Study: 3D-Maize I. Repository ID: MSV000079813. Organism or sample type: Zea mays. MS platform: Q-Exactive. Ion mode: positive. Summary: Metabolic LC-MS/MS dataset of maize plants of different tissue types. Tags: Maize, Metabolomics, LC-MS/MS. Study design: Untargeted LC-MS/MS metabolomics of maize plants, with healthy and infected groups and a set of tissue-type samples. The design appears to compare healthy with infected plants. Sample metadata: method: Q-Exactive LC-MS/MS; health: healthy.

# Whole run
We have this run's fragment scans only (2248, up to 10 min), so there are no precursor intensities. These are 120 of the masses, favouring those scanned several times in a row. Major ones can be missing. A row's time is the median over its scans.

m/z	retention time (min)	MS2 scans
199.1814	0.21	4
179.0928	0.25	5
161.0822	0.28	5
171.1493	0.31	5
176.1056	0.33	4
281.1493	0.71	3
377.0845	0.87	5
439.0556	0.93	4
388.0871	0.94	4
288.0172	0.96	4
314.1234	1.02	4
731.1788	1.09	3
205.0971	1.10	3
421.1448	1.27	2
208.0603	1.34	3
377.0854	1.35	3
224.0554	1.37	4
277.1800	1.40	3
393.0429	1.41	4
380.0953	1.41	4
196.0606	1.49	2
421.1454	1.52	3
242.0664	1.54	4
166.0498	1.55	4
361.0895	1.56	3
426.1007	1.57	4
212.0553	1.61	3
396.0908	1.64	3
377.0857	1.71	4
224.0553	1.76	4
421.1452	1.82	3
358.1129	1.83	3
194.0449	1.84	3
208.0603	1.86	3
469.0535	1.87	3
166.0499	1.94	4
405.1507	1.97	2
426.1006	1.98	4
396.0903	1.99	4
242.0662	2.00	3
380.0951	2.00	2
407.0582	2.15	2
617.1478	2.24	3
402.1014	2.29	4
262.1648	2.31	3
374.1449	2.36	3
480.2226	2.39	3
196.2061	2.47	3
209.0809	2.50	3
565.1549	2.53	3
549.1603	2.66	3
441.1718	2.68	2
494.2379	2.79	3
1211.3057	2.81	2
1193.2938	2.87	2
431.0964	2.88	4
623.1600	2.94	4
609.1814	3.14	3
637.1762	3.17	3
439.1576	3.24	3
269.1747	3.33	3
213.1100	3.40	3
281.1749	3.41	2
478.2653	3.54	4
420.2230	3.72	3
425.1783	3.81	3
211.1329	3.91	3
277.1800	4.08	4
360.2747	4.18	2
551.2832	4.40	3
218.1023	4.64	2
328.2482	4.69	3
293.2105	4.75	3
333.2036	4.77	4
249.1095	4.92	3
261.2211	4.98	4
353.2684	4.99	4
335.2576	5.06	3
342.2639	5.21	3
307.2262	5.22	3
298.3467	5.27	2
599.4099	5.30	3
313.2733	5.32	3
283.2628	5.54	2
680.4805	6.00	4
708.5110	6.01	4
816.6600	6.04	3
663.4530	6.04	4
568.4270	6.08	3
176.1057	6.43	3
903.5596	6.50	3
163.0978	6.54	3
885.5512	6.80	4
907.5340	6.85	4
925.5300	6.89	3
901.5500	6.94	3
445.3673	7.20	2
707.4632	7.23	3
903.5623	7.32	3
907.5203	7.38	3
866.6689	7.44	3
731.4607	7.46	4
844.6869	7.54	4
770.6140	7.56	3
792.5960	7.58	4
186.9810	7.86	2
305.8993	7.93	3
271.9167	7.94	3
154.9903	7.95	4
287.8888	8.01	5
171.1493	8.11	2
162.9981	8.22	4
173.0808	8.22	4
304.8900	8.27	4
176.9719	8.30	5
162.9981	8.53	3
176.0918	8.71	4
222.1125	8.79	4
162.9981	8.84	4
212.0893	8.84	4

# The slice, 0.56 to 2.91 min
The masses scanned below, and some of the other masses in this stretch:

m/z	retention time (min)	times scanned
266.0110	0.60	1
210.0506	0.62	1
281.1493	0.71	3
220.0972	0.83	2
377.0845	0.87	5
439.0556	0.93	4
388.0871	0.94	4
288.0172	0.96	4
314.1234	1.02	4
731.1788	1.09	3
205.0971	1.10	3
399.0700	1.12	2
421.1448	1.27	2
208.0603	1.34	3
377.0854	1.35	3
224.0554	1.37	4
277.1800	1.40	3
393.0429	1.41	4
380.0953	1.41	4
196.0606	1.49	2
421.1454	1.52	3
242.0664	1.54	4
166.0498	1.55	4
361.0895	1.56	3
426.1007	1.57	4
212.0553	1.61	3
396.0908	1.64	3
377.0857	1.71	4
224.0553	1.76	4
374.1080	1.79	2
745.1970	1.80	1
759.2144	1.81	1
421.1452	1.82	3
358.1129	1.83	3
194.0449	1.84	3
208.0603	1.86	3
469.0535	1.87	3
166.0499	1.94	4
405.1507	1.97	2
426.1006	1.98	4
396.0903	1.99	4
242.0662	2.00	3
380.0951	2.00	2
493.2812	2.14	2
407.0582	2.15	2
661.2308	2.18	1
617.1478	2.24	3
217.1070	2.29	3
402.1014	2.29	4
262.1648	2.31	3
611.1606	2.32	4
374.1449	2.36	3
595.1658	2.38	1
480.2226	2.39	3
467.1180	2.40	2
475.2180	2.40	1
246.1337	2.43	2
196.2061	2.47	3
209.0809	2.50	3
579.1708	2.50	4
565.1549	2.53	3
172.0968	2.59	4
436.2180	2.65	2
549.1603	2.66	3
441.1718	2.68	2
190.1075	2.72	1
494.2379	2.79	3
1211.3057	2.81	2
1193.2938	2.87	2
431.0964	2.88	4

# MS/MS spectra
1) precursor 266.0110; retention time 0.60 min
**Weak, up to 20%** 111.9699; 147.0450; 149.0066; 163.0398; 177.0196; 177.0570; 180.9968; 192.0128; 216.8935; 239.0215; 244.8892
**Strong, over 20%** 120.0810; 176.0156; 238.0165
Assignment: Neutral losses: CO to 238.0165. No formula scored well. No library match.

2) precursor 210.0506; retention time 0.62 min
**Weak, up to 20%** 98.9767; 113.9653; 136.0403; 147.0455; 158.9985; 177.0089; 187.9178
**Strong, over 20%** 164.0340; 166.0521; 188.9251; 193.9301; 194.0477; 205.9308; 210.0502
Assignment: No formula scored well. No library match.

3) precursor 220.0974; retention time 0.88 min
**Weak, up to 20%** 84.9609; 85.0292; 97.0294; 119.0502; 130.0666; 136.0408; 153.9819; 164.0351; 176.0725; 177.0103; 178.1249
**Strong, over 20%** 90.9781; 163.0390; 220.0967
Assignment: Tentative composition C12H14NO3+. May be an in-source fragment. Estimated probability 0.74.
Fragment ions: 220.0967 precursor; 164.0351 C8H6NO3+; 163.0390 C9H7O3+; 119.0502 C8H7O+; 97.0294 C5H5O2+; 85.0292 C4H5O2+

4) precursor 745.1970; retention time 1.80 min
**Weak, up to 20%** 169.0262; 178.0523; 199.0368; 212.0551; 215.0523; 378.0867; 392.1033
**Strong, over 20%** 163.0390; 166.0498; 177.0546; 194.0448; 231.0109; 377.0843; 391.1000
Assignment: C33H38NaO18+; most likely C33H38O18 as [M+Na]+. No structure assigned. Estimated probability 0.92. Likely class: Organooxygen compounds.
Fragment ions: 391.1000 C17H20NaO9+; 377.0843 C16H18NaO9+; 231.0109 C6H8NaO8+; 215.0523 C7H12NaO6+; 199.0368 C10H8NaO3+; 177.0546 C10H9O3+; 169.0262 C9H6NaO2+; 163.0390 C9H7O3+

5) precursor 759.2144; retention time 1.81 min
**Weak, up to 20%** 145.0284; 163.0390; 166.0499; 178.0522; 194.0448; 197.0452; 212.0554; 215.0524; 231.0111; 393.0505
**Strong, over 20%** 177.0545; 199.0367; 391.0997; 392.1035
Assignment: Composition C34H40NaO18+; not identified further. Estimated probability 0.97.
Fragment ions: 391.0997 C17H20NaO9+; 231.0111 C6H8NaO8+; 215.0524 C7H12NaO6+; 199.0367 C10H8NaO3+; 197.0452 C9H9O5+; 177.0545 C10H9O3+; 163.0390 C9H7O3+; 145.0284 C9H5O2+

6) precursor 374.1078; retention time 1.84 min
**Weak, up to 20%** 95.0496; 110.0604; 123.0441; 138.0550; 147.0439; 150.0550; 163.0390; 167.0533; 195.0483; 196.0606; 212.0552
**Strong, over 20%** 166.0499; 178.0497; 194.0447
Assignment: Composition C15H20NO10+; not identified further. Estimated probability 1.00.
Fragment ions: 212.0552 C9H10NO5+; 196.0606 C9H10NO4+; 194.0447 C9H8NO4+; 178.0497 C9H8NO3+; 166.0499 C8H8NO3+; 163.0390 C9H7O3+; 150.0550 C8H8NO2+; 147.0439 C9H7O2+; 138.0550 C7H8NO2+; 123.0441 C7H7O2+; 110.0604 C6H8NO+; 95.0496 C6H7O+

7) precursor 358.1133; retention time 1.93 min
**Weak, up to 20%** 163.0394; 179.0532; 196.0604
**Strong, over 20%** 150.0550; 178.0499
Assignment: Composition C15H20NO9+; not identified further. Estimated probability 1.00.
Fragment ions: 196.0604 C9H10NO4+; 178.0499 C9H8NO3+; 150.0550 C8H8NO2+

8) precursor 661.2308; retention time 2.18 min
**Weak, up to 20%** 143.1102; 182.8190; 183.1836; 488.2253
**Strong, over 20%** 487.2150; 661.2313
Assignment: Tentative formulas, best first: C27H42NaO17+, score 0.47. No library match.

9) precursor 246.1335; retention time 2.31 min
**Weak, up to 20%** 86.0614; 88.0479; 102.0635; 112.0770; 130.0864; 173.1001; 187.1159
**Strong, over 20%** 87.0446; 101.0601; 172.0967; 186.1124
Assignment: C11H20NO5+; most likely C11H19NO5 as [M+H]+. No structure assigned. Estimated probability 0.91. Likely class: Carboxylic acids and derivatives.
Ranked candidates for C11H19NO5 [M+H]+: 14% CCC(=O)OCCN(CCOC(C)=O)C(C)=O (in silico); 5% CCC(=O)N(CCOC(C)=O)CCOC(C)=O (in silico); 81% not listed
Fragment ions: 186.1124 C9H16NO3+; 172.0967 C8H14NO3+; 130.0864 C6H12NO2+; 101.0601 C5H9O2+; 87.0446 C4H7O2+

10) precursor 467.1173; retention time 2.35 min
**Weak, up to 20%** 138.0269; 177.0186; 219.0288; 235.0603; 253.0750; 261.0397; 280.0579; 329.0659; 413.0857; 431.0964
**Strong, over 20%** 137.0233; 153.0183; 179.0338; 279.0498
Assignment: C21H23O12+; most likely C21H22O12 as [M+H]+. No structure assigned. Estimated probability 0.99.
Fragment ions: 329.0659 C17H13O7+; 279.0498 C13H11O7+; 261.0397 C13H9O6+; 235.0603 C12H11O5+; 219.0288 C11H7O5+; 179.0338 C9H7O4+; 177.0186 C9H5O4+; 153.0183 C7H5O4+; 137.0233 C7H5O3+

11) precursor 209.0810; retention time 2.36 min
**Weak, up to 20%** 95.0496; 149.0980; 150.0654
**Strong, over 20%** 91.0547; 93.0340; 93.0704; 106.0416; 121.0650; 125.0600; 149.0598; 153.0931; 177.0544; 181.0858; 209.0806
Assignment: Composition C11H13O4+; not identified further. Estimated probability 1.00.
Fragment ions: 209.0806 precursor; 181.0858 C10H13O3+; 177.0544 C10H9O3+; 149.0598 C9H9O2+; 125.0600 C7H9O2+; 121.0650 C8H9O+; 106.0416 C7H6O+•; 95.0496 C6H7O+; 93.0704 C7H9+; 93.0340 C6H5O+; 91.0547 C7H7+

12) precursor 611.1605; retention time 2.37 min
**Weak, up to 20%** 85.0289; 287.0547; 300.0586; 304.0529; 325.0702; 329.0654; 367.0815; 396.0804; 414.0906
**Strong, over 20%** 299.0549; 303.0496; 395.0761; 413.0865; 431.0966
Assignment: Composition C27H31O16+; not identified further.

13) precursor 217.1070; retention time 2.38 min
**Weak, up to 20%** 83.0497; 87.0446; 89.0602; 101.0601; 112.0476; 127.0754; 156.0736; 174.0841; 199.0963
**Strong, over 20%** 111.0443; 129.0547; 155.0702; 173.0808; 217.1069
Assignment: Composition C10H17O5+; not identified further. Estimated probability 0.99.
Fragment ions: 217.1069 precursor; 199.0963 C10H15O4+; 173.0808 C8H13O4+; 155.0702 C8H11O3+; 129.0547 C6H9O3+; 127.0754 C7H11O2+; 111.0443 C6H7O2+; 101.0601 C5H9O2+; 89.0602 C4H9O2+; 83.0497 C5H7O+

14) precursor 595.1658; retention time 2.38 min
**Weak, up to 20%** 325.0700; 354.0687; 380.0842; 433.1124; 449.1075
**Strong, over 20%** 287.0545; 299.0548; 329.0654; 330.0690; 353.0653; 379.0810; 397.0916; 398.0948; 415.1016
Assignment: Composition C27H31O15+; not identified further. Estimated probability 1.00. Likely class: Flavonoids.
Fragment ions: 449.1075 C21H21O11+; 397.0916 C21H17O8+; 353.0653 C19H13O7+; 329.0654 C17H13O7+; 299.0548 C16H11O6+

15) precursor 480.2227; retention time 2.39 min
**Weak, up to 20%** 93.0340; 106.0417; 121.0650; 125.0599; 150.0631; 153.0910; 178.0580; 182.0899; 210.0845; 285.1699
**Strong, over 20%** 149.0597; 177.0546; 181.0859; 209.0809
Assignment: C24H34NO9+; most likely C24H30O9 as [M+NH4]+. No structure assigned. Estimated probability 0.96.
Fragment ions: 209.0809 C11H13O4+; 181.0859 C10H13O3+; 177.0546 C10H9O3+; 153.0910 C9H13O2+; 149.0597 C9H9O2+; 125.0599 C7H9O2+; 121.0650 C8H9O+; 93.0340 C6H5O+

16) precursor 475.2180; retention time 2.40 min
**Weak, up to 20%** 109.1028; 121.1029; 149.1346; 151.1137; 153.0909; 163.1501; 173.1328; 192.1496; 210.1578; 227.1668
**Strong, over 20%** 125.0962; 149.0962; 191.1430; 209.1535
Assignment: Composition C22H35O11+; not identified further. Estimated probability 0.98.
Fragment ions: 209.1535 C13H21O2+; 191.1430 C13H19O+; 173.1328 C13H17+; 153.0909 C9H13O2+; 149.0962 C10H13O+; 125.0962 C8H13O+

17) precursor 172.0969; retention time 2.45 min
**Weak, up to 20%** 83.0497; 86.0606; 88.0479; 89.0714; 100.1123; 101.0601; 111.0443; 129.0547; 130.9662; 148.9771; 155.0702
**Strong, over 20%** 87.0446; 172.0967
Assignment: Composition C8H14NO3+; not identified further. Estimated probability 0.99.
Fragment ions: 172.0967 precursor; 155.0702 C8H11O3+; 129.0547 C6H9O3+; 111.0443 C6H7O2+; 101.0601 C5H9O2+; 87.0446 C4H7O2+; 83.0497 C5H7O+

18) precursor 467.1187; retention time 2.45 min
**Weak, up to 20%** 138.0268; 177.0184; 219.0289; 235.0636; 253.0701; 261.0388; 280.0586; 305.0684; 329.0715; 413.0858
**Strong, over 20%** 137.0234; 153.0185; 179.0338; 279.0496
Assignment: C21H23O12+; most likely C21H22O12 as [M+H]+. No structure assigned. Estimated probability 0.98.
Fragment ions: 329.0715 C10H17O12+; 219.0289 C11H7O5+; 179.0338 C9H7O4+; 177.0184 C9H5O4+; 153.0185 C7H5O4+; 137.0234 C7H5O3+

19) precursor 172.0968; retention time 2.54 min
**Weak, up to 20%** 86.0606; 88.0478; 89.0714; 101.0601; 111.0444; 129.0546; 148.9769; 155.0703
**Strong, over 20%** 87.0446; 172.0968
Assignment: Composition C8H14NO3+; not identified further. Estimated probability 0.99.
Fragment ions: 172.0968 precursor; 155.0703 C8H11O3+; 111.0444 C6H7O2+; 87.0446 C4H7O2+

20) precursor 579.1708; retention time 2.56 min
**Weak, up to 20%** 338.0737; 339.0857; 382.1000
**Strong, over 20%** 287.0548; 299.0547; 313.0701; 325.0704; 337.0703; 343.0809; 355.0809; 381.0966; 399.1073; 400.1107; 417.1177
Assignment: C27H31O14+; most likely C27H30O14 as [M+H]+. No structure assigned. Estimated probability 1.00. Likely class: Flavonoids.
Fragment ions: 417.1177 C21H21O9+; 399.1073 C21H19O8+; 381.0966 C21H17O7+; 355.0809 C19H15O7+; 343.0809 C18H15O7+; 337.0703 C19H13O6+; 325.0704 C18H13O6+; 299.0547 C16H11O6+; 287.0548 C15H11O6+

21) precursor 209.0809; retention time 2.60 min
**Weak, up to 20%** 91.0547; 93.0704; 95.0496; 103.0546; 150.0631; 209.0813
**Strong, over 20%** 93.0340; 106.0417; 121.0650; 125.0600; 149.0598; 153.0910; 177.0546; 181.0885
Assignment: Composition C11H13O4+; not identified further. Estimated probability 1.00.
Fragment ions: 209.0813 precursor; 177.0546 C10H9O3+; 153.0910 C9H13O2+; 149.0598 C9H9O2+; 125.0600 C7H9O2+; 121.0650 C8H9O+; 106.0417 C7H6O+•; 103.0546 C8H7+; 95.0496 C6H7O+; 93.0704 C7H9+; 93.0340 C6H5O+; 91.0547 C7H7+

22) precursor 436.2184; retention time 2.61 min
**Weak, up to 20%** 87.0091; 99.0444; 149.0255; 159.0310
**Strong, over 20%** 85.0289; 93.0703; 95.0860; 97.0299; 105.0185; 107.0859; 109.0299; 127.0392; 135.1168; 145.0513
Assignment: C19H34NO10+; most likely C19H30O10 as [M+NH4]+. No structure assigned. Estimated probability 0.99.
Ranked candidates for C19H30O10 [M+NH4]+: 11% CC(C)C1=CC(OC2OC(COC(=O)CC(=O)O)C(O)C(O)C2O)C(C)(O)CC1; 4% CC(C)C1=C(OC2OC(COC(=O)CC(=O)O)C(O)C(O)C2O)CC(C)(O)CC1; 85% not listed
Fragment ions: 159.0310 C9H5NO2+•; 135.1168 C10H15+; 127.0392 C6H7O3+; 107.0859 C8H11+; 105.0185 C3H5O4+; 99.0444 C5H7O2+; 95.0860 C7H11+; 93.0703 C7H9+; 85.0289 C4H5O2+

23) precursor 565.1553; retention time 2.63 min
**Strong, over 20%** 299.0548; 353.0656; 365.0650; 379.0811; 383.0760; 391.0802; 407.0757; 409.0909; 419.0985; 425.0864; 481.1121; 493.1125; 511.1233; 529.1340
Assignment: C26H29O14+; most likely C26H28O14 as [M+H]+. No structure assigned. Estimated probability 1.00. Likely class: Flavonoids.
Fragment ions: 529.1340 C26H25O12+; 511.1233 C26H23O11+; 493.1125 C26H21O10+; 419.0985 C20H19O10+; 383.0760 C20H15O8+; 353.0656 C19H13O7+; 299.0548 C16H11O6+

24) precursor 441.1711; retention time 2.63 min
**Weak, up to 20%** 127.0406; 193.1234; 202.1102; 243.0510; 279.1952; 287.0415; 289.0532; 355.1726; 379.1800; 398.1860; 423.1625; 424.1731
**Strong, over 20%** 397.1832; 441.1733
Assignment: Comes out with scan 22, and together they fit one molecule, C19H30O10, as [M+NH4]+ there and [M+Na]+ here. That would make the ion C19H30NaO10+.
Ranked candidates for C19H30O10 [M+Na]+: 17% CC(C)C1=CC(OC2OC(COC(=O)CC(=O)O)C(O)C(O)C2O)C(C)(O)CC1; 5% C=CC(C)(O)CCC=C(C)COC1OC(COC(=O)CC(=O)O)C(O)C(O)C1O (in silico); 78% not listed
Fragment ions: 441.1733 precursor; 423.1625 C19H28NaO9+; 397.1832 C18H30NaO8+; 355.1726 C16H28NaO7+; 289.0532 C9H14NaO9+; 287.0415 C11H11O9+; 279.1952 C17H27O3+; 243.0510 C10H11O7+; 193.1234 C12H17O2+

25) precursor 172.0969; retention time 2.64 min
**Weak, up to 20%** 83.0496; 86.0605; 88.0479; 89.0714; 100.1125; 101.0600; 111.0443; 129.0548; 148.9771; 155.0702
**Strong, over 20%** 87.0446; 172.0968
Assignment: Composition C8H14NO3+; not identified further. Estimated probability 0.99.
Fragment ions: 172.0968 precursor; 155.0702 C8H11O3+; 129.0548 C6H9O3+; 111.0443 C6H7O2+; 101.0600 C5H9O2+; 87.0446 C4H7O2+

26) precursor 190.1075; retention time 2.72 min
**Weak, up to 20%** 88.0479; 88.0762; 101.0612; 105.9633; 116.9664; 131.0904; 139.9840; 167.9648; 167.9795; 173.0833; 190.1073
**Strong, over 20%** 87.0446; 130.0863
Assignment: Composition C8H16NO4+; not identified further. Estimated probability 1.00. Likely class: Carboxylic acids and derivatives.
Fragment ions: 190.1073 precursor; 130.0863 C6H12NO2+; 87.0446 C4H7O2+

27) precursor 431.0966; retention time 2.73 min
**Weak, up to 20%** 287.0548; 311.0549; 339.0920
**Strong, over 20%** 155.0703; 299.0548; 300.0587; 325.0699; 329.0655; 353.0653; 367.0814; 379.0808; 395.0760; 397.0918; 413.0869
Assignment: Composition C21H19O10+; not identified further. Estimated probability 0.99. Likely class: Flavonoids.
Fragment ions: 413.0869 C21H17O9+; 395.0760 C21H15O8+; 367.0814 C20H15O7+; 353.0653 C19H13O7+; 329.0655 C17H13O7+; 311.0549 C17H11O6+; 299.0548 C16H11O6+; 287.0548 C15H11O6+; 155.0703 C8H11O3+

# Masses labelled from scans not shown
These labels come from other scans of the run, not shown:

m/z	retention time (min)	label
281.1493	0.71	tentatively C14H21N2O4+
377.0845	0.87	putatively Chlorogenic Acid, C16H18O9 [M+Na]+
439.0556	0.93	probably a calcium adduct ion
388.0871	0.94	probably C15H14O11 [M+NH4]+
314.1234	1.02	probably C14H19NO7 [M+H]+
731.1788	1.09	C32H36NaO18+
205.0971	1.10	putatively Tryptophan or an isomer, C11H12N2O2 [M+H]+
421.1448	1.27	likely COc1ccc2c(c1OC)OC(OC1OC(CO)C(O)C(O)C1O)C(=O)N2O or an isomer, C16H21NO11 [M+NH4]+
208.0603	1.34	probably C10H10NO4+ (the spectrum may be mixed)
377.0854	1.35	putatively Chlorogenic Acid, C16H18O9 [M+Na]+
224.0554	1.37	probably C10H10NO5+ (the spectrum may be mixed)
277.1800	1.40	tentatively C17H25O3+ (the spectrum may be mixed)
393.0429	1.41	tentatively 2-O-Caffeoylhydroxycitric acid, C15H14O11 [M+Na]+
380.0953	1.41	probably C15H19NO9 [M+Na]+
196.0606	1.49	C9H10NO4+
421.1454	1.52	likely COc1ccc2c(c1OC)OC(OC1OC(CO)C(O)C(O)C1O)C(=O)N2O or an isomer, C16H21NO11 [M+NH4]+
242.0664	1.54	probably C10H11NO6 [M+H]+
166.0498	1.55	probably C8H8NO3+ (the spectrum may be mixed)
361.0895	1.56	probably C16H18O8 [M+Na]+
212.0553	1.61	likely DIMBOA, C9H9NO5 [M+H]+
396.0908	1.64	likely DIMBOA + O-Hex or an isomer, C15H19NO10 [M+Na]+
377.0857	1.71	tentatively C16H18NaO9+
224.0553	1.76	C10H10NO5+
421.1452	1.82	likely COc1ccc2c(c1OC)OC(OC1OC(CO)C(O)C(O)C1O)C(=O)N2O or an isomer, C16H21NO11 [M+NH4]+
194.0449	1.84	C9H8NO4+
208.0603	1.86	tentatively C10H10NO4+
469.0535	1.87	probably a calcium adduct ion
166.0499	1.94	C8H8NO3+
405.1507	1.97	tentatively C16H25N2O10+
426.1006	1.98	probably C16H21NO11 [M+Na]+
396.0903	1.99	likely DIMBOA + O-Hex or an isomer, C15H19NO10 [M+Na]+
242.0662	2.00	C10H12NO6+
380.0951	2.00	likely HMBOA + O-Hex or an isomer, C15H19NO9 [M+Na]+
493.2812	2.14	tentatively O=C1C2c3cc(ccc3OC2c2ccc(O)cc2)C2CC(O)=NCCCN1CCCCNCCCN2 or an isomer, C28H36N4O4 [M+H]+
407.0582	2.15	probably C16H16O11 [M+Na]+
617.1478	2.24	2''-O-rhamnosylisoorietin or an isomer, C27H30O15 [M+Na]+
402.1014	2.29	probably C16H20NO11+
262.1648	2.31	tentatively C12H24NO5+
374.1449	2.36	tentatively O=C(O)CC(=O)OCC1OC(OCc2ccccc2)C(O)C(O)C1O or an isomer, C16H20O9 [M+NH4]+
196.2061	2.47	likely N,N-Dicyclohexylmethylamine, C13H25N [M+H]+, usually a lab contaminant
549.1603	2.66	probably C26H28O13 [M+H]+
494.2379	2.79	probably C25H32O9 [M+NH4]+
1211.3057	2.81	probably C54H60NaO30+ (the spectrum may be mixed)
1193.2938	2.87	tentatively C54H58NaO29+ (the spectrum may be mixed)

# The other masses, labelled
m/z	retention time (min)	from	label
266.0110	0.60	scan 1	unassigned
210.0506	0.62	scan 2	unassigned
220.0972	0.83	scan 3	tentatively C12H14NO3+
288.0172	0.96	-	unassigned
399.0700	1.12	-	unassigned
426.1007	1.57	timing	probably [M+Na]+ of the molecule that gives 421.1454 (C16H21NO11)
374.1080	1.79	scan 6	C15H20NO10+
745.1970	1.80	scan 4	probably C33H38O18 [M+Na]+
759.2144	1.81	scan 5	C34H40NaO18+
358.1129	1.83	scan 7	C15H20NO9+
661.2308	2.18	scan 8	unassigned
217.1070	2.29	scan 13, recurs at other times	C10H17O5+ (perhaps background, or a peak's tail)
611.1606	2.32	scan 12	probably C27H31O16+
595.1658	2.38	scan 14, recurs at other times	C27H31O15+ (perhaps background, or a peak's tail)
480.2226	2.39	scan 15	probably C24H30O9 [M+NH4]+
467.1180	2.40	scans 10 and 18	probably C21H22O12 [M+H]+
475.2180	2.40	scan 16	C22H35O11+
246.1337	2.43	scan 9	probably C11H19NO5 [M+H]+
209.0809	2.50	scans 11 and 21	C11H13O4+
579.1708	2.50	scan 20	probably C27H30O14 [M+H]+
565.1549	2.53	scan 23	probably C26H28O14 [M+H]+
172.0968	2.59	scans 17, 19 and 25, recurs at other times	C8H14NO3+ (perhaps background, or a peak's tail)
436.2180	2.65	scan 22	probably C19H30O10 [M+NH4]+
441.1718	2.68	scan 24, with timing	probably [M+Na]+ of the molecule that gives 436.2180 (C19H30O10)
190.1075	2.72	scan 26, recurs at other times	C8H16NO4+ (perhaps background, or a peak's tail)
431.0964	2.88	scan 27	C21H19O10+

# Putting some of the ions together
- At 1.52 min, 2 masses probably come from one molecule, likely COc1ccc2c(c1OC)OC(OC1OC(CO)C(O)C(O)C1O)C(=O)N2O or an isomer (C16H21NO11): 421.1454 [M+NH4]+ and 426.1007 [M+Na]+.
- At 2.65 min, 2 masses probably come from one molecule, C19H30O10: 436.2180 [M+NH4]+ and 441.1718 [M+Na]+.